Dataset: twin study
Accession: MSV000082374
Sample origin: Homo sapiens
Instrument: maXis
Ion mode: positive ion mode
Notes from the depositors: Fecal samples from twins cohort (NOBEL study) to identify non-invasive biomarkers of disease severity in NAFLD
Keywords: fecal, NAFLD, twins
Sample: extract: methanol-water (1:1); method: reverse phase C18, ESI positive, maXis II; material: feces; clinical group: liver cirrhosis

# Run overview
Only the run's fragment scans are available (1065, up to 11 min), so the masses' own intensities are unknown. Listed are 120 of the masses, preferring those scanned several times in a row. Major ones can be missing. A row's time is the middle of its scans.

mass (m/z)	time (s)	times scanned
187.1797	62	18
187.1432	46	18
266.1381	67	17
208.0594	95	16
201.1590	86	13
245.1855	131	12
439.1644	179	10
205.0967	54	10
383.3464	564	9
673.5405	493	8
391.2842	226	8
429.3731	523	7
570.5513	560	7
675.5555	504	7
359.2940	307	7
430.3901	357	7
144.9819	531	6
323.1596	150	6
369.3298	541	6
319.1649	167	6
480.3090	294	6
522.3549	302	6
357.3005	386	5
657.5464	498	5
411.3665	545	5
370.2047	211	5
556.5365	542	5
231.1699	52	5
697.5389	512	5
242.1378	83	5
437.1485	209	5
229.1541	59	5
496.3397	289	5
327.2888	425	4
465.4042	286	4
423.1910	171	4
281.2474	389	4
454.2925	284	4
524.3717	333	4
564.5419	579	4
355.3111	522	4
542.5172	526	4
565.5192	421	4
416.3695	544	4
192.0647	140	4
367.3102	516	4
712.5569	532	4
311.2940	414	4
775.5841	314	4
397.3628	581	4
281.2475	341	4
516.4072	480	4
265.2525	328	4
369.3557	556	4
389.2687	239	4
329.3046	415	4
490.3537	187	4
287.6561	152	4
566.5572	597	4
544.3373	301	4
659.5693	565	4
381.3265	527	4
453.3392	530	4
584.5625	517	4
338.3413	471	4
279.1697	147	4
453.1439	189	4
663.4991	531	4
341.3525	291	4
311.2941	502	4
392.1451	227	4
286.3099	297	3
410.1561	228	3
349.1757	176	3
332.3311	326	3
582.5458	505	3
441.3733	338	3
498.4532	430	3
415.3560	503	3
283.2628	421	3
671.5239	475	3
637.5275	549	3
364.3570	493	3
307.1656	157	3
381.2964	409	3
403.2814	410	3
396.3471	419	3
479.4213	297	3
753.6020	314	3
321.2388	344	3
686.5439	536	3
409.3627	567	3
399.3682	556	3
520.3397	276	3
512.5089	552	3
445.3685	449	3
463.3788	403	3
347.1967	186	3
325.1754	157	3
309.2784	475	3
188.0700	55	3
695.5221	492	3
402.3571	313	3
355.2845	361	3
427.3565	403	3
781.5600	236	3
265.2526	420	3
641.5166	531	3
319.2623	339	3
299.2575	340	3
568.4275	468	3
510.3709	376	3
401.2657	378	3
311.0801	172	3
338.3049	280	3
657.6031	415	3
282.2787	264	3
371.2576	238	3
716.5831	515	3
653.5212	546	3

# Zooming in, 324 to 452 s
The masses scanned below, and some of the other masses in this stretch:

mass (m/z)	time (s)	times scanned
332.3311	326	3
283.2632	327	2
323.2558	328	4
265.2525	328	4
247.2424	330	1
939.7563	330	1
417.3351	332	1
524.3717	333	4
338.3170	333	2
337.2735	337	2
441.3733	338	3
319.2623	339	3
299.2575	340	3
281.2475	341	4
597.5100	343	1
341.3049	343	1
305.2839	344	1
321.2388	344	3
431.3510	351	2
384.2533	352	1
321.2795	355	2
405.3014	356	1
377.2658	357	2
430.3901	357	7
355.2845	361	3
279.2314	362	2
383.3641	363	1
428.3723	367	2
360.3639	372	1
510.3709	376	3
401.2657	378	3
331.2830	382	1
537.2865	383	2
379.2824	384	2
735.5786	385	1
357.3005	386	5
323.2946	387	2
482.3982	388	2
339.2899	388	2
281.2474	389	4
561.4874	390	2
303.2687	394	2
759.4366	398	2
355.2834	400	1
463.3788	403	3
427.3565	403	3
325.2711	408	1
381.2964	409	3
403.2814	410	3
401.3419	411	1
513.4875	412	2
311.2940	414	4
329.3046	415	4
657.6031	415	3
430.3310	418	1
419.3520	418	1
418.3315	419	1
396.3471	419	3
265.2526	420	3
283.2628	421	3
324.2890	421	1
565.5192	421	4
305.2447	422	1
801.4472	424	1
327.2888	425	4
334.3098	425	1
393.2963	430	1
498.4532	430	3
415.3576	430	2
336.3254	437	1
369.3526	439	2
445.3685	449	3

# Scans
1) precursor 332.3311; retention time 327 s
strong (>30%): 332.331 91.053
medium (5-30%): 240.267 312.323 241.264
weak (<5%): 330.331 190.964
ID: Tentatively Benzyl-dimethyl-tetradecylammonium, CCCCCCCCCCCCCC[N+](C)(C)Cc1ccccc1 or a related isomer (C23H42N, [M]+). Likely class: Benzene and substituted derivatives. A better scan would help confirm this.
Peaks:
- 332.331 = C23H42N+ precursor
- 240.267 = C16H34N+ (loss of C7H8)
- 91.053 = C7H7+

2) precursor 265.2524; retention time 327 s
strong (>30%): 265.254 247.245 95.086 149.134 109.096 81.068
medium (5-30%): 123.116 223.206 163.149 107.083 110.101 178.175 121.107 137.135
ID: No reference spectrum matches. No formula scored well. Precursor loses C3H6 to 223.206. Low-mass fragments fit 123.116 C9H15+, 95.086 C7H11+.

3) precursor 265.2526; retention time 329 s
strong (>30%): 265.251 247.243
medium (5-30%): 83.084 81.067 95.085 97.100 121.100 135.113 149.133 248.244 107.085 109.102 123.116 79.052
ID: Ion formula C18H33O+; adduct and structure open. A better scan would help confirm this.

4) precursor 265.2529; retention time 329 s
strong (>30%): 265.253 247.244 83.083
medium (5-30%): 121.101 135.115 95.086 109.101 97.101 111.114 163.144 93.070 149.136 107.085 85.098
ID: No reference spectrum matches. No formula scored well. Low-mass fragments fit 121.101 C9H13+, 109.101 C8H13+, 107.085 C8H11+, 97.101 C7H13+, 95.086 C7H11+, 93.070 C7H9+.

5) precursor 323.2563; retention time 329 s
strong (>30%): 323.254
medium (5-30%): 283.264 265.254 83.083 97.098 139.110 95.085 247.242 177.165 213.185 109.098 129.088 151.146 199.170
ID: Best ion formula, uncertain: C20H35O3+.

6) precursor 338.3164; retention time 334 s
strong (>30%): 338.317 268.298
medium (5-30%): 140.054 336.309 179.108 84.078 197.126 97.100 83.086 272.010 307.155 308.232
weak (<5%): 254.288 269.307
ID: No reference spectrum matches. Candidate ion formulas, none certain: C20H40N3O+, score 0.18. Low-mass fragments fit 97.100 C7H13+, 83.086 C6H11+.

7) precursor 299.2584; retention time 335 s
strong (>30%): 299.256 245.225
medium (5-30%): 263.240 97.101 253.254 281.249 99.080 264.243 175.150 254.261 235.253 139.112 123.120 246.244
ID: Ion formula C18H35O3+; adduct and structure open.

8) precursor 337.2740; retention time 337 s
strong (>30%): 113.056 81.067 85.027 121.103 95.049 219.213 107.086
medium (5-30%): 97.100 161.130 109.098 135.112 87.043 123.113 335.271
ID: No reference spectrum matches. No formula scored well. Low-mass fragments fit 135.112 C5H15N2O2+, 97.100 C7H13+, 95.049 C6H7O+, 87.043 C4H7O2+, 85.027 C4H5O2+.

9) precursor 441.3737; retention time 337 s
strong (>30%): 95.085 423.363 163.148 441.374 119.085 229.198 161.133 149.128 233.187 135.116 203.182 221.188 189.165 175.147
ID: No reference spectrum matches. No formula scored well. Low-mass fragments fit 135.116 C10H15+, 119.085 C9H11+, 95.085 C7H11+.

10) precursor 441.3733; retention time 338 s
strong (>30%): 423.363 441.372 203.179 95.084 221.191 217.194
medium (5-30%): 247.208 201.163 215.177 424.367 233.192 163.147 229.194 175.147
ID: Ion formula C30H49O2+; adduct and structure open.

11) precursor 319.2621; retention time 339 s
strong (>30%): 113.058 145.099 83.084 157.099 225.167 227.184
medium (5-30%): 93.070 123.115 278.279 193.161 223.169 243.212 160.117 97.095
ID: Best ion formula, uncertain: C21H35O2+. Some main peaks are unassigned, so the spectrum may be mixed.

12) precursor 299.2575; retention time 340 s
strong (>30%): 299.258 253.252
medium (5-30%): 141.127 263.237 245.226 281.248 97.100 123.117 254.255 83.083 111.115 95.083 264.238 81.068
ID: Ion C18H35O3+, likely [M+H]+ of C18H34O3; structure open. A better scan would help confirm this.
Structure candidates for C18H34O3 [M+H]+, most likely first:
- 10-Oxooctadecanoic acid, CCCCCCCCC(=O)CCCCCCCCC(=O)O: 0.37
- 8-oxo-octadecanoic acid, CCCCCCCCCCC(=O)CCCCCCC(=O)O: 0.03
- 11-Oxooctadecanoic acid, CCCCCCCC(=O)CCCCCCCCCC(=O)O: 0.03
- other: 0.57
Peaks:
- 299.258 = C18H35O3+ precursor
- 263.237 = C18H31O+ (loss of 2 H2O)
- 253.252 = C17H33O+ (loss of CH2O2)
- 245.226 = C18H29+ (loss of 3 H2O)
- 141.127 = C9H17O+
- 97.100 = C7H13+

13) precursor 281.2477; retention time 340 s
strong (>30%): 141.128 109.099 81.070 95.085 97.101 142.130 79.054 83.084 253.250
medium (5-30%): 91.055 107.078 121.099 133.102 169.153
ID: Elutes with scan 12, and the two masses fit one molecule, C18H34O3, as [M+H]+ there and [M+H-H2O]+ here. So this ion is probably C18H33O2+.

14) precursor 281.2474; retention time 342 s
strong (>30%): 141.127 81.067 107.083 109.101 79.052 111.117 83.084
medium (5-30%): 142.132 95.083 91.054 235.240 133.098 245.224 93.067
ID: Elutes with scan 12, and the two masses fit one molecule, C18H34O3, as [M+H]+ there and [M+H-H2O]+ here. That would make the ion C18H33O2+.

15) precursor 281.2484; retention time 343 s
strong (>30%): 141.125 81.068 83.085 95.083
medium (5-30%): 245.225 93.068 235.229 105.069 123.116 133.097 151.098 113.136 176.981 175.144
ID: Appears at about the same time as scan 12, and together they fit one molecule, C18H34O3, as [M+H]+ there and [M+H-H2O]+ here. The ion is then C18H33O2+.

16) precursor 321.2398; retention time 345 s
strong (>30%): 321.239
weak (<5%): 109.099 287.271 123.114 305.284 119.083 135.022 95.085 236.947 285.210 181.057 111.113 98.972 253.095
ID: Appears at about the same time as scan 12, and together they fit one molecule, C18H34O3, as [M+H]+ there and [M+Na]+ here. Without that clue: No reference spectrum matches. No formula scored well. Low-mass fragments fit 95.085 C7H11+.

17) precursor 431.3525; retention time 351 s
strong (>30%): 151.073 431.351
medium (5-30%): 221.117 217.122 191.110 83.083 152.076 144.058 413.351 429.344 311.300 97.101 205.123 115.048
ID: Best ion formula, uncertain: C28H47O3+. A better scan would help confirm this. Some main peaks are unassigned, so the spectrum may be mixed.

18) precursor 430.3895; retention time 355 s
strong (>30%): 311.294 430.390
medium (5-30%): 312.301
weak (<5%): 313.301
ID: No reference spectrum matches. Candidate ion formulas, none certain: C25H52NO4+, score 0.70.

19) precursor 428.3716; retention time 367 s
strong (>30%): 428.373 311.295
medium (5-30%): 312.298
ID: Best ion formula, uncertain: C25H50NO4+. A better scan would help confirm this.

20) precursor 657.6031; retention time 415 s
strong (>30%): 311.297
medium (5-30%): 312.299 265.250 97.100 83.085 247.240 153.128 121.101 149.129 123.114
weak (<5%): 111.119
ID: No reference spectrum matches. No formula scored well. Low-mass fragments fit 121.101 C9H13+, 97.100 C7H13+, 83.085 C6H11+.

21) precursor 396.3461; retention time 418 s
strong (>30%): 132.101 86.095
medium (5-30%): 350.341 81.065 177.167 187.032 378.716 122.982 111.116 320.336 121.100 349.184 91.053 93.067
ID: Tentatively the lipid FA 18:1 amide of leucine (C24H45NO3, [M+H]+). A better scan would help confirm this.
Peaks:
- 350.341 = C23H44NO+ (loss of CH2O2)
- 132.101 = C6H14NO2+
- 121.100 = C9H13+
- 111.116 = C8H15+
- 91.053 = C7H7+
- 86.095 = C5H12N+

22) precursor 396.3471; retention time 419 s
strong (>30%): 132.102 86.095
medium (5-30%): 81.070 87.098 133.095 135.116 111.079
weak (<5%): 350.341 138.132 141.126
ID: Tentatively the lipid FA 18:1 amide of leucine (C24H45NO3, [M+H]+). A better scan would help confirm this.
Peaks:
- 141.126 = C9H17O+
- 135.116 = C10H15+
- 132.102 = C6H14NO2+
- 81.070 = C6H9+

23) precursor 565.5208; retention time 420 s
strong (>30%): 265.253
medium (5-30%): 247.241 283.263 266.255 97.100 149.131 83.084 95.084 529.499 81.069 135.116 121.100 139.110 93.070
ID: Ion formula C36H69O4+; adduct and structure open. Likely class: Fatty Acyls.
Peaks:
- 283.263 = C18H35O2+
- 247.241 = C18H31+
- 149.131 = C11H17+
- 139.110 = C9H15O+
- 135.116 = C10H15+
- 121.100 = C9H13+
- 97.100 = C7H13+
- 95.084 = C7H11+
- 93.070 = C7H9+
- 83.084 = C6H11+
- 81.069 = C6H9+

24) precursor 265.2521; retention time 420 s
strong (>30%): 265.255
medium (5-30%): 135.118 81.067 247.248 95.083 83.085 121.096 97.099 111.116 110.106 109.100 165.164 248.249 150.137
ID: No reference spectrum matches. No formula scored well. Low-mass fragments fit 111.116 C8H15+, 109.100 C8H13+, 83.085 C6H11+.

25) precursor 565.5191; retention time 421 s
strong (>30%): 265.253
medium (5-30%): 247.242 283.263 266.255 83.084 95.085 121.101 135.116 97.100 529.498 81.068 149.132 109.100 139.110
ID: Ion formula C36H69O4+; adduct and structure open.

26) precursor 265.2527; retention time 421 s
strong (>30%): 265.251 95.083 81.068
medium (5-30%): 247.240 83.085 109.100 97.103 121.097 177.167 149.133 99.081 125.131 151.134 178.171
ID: Ion formula C18H33O+; adduct and structure open. A better scan would help confirm this.

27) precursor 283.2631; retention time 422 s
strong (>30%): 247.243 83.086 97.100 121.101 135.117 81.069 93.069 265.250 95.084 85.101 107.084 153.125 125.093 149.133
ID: Ion formula C18H35O2+; adduct and structure open. Possibly formed in the source.
Peaks:
- 265.250 = C18H33O+ (loss of H2O)
- 135.117 = C10H15+
- 121.101 = C9H13+
- 107.084 = C8H11+
- 97.100 = C7H13+
- 95.084 = C7H11+
- 93.069 = C7H9+
- 85.101 = C6H13+
- 83.086 = C6H11+
- 81.069 = C6H9+

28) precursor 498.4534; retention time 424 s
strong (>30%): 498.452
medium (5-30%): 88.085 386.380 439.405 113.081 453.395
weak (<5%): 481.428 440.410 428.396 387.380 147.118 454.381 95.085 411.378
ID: Ion C31H56N5+, likely [M+H]+ of C31H55N5; structure open.

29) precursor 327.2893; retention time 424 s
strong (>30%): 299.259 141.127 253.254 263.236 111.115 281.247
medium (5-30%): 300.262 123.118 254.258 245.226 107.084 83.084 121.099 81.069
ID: Best ion formula, uncertain: C20H39O3+. A better scan would help confirm this.

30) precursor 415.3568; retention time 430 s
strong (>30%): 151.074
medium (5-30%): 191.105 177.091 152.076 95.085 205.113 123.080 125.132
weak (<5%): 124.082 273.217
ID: Best ion formula, uncertain: C28H47O2+. A better scan would help confirm this.
Structure candidates for C28H46O2 [M+H]+, most likely first:
- dehydro-gamma-tocopherol, Cc1c(O)cc2c(c1C)OC(C)(CCCC(C)CCCC(C)CCCC(C)C)C=C2: 0.10
- CC(=CCCC1(C)CCc2cc(O)c(C)c(C)c2O1)CCCC(C)CCCC(C)C: 0.06
- CC(C)=CCCC(C)CCCC(C)CCCC1(C)CCc2cc(O)c(C)c(C)c2O1: 0.06
- CC(=CCCC(C)CCCC1(C)CCc2c(C)c(O)cc(C)c2O1)CCCC(C)C: 0.04
- CC(=CCCC(C)CCCC1(C)CCc2cc(O)c(C)c(C)c2O1)CCCC(C)C: 0.04
- other: 0.70
Peaks:
- 191.105 = C12H15O2+
- 151.074 = C9H11O2+
- 125.132 = C9H17+
- 123.080 = C8H11O+
- 95.085 = C7H11+

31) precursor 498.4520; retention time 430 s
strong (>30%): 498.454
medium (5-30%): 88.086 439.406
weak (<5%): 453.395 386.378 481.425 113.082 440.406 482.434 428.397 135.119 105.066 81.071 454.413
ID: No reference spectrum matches. No formula scored well. Precursor loses NH3 to 481.425. Low-mass fragments fit 88.086 C3H10N3+.

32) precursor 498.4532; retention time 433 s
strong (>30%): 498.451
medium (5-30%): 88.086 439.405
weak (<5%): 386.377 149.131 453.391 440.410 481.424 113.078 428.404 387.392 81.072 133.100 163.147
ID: Ion C31H56N5+, likely [M+H]+ of C31H55N5; structure open. Likely class: Steroids and steroid derivatives. A better scan would help confirm this.
Structure candidates for C31H55N5 [M+H]+, most likely first:
- CC(C)CCCC(C)C1CCC2C3CCC4CC5(CCC4(C)C3CCC12C)N=C(N)NC(N(C)C)=N5: 0.36
- CC(C)CCCC(C)C1CCC2C3CC=C4CC(N=C(N)NC(=N)N(C)C)CCC4(C)C3CCC12C: 0.10
- other: 0.54
Peaks:
- 481.424 = C31H53N4+ (loss of NH3)
- 453.391 = C29H49N4+ (loss of C2H7N)
- 386.377 = C27H48N+
- 163.147 = C12H19+
- 149.131 = C11H17+
- 133.100 = C10H13+
- 88.086 = C3H10N3+

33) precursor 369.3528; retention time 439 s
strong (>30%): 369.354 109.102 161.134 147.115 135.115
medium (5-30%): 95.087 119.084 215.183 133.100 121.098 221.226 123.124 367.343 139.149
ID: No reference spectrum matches. No formula scored well. Low-mass fragments fit 147.115 C11H15+, 133.100 C10H13+, 119.084 C9H11+.

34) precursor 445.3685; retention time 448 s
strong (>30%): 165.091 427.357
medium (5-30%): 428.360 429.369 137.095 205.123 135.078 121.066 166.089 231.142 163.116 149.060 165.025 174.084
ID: Best ion formula, uncertain: C29H49O3+.

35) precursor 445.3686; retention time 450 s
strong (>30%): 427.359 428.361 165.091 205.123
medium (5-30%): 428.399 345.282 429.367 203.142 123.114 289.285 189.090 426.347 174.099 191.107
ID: Ion formula C29H49O3+; adduct and structure open. A better scan would help confirm this.

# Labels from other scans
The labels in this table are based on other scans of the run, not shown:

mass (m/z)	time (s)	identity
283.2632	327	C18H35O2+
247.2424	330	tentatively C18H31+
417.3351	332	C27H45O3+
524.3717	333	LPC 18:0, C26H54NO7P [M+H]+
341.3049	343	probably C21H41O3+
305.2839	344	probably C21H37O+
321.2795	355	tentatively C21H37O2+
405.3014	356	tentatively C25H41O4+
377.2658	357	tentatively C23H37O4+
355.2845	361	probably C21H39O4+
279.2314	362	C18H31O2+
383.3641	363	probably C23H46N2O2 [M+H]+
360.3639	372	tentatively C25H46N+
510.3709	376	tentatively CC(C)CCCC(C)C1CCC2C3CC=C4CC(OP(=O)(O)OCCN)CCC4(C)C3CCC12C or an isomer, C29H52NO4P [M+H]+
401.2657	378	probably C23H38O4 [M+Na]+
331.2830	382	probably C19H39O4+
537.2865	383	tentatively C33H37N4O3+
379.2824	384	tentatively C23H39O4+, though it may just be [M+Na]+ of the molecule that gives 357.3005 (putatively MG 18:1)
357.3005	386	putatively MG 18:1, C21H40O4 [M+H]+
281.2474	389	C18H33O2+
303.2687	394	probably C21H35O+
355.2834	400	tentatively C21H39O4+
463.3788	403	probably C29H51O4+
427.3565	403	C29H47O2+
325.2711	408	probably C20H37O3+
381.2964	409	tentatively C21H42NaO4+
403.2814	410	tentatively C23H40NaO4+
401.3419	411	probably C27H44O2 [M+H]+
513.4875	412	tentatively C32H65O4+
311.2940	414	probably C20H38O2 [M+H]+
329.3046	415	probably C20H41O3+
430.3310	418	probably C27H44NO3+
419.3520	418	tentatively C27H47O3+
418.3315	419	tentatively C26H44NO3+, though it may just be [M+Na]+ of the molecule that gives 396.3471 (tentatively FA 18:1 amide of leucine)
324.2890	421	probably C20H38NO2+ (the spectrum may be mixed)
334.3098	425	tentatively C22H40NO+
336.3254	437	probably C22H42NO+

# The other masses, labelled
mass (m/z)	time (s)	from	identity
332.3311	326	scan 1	tentatively Benzyl-dimethyl-tetradecylammonium or an isomer, C23H42N [M]+, usually a lab contaminant
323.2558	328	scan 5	tentatively C20H35O3+
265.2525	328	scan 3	probably C18H33O+
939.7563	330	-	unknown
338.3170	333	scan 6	unknown
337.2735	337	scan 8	unknown
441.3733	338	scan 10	probably C30H49O2+
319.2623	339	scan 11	tentatively C21H35O2+ (the spectrum may be mixed)
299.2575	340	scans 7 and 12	probably C18H34O3 [M+H]+
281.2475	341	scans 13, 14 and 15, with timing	probably [M+H-H2O]+ of the molecule that gives 299.2575 (C18H34O3)
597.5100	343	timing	probably [2M+H]+ of the molecule that gives 299.2575 (C18H34O3)
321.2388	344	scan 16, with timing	probably [M+Na]+ of the molecule that gives 299.2575 (C18H34O3)
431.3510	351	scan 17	tentatively C28H47O3+ (the spectrum may be mixed)
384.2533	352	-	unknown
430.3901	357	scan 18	unknown
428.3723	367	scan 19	tentatively C25H50NO4+
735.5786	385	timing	probably [2M+Na]+ of the molecule that gives 357.3005 (putatively MG 18:1)
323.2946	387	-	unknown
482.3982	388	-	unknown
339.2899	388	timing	probably [M+H-H2O]+ of the molecule that gives 357.3005 (putatively MG 18:1)
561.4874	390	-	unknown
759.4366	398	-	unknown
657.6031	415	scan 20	unknown
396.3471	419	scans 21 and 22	tentatively FA 18:1 amide of leucine, C24H45NO3 [M+H]+
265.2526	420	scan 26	probably C18H33O+
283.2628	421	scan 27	C18H35O2+
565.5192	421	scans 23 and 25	C36H69O4+
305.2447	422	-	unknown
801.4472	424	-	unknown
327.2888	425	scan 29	tentatively C20H39O3+
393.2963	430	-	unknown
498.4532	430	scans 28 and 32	probably C31H55N5 [M+H]+
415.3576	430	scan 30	tentatively C28H47O2+
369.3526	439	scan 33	unknown
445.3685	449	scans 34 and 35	tentatively C29H49O3+

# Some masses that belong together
- At 340 s, 4 masses probably come from one molecule, C18H34O3: 299.2575 [M+H]+, 321.2388 [M+Na]+, 281.2475 [M+H-H2O]+ and 597.5100 [2M+H]+.
- At 386 s, 3 masses probably come from one molecule, putatively MG 18:1 (C21H40O4): 357.3005 [M+H]+, 339.2899 [M+H-H2O]+ and 735.5786 [2M+Na]+.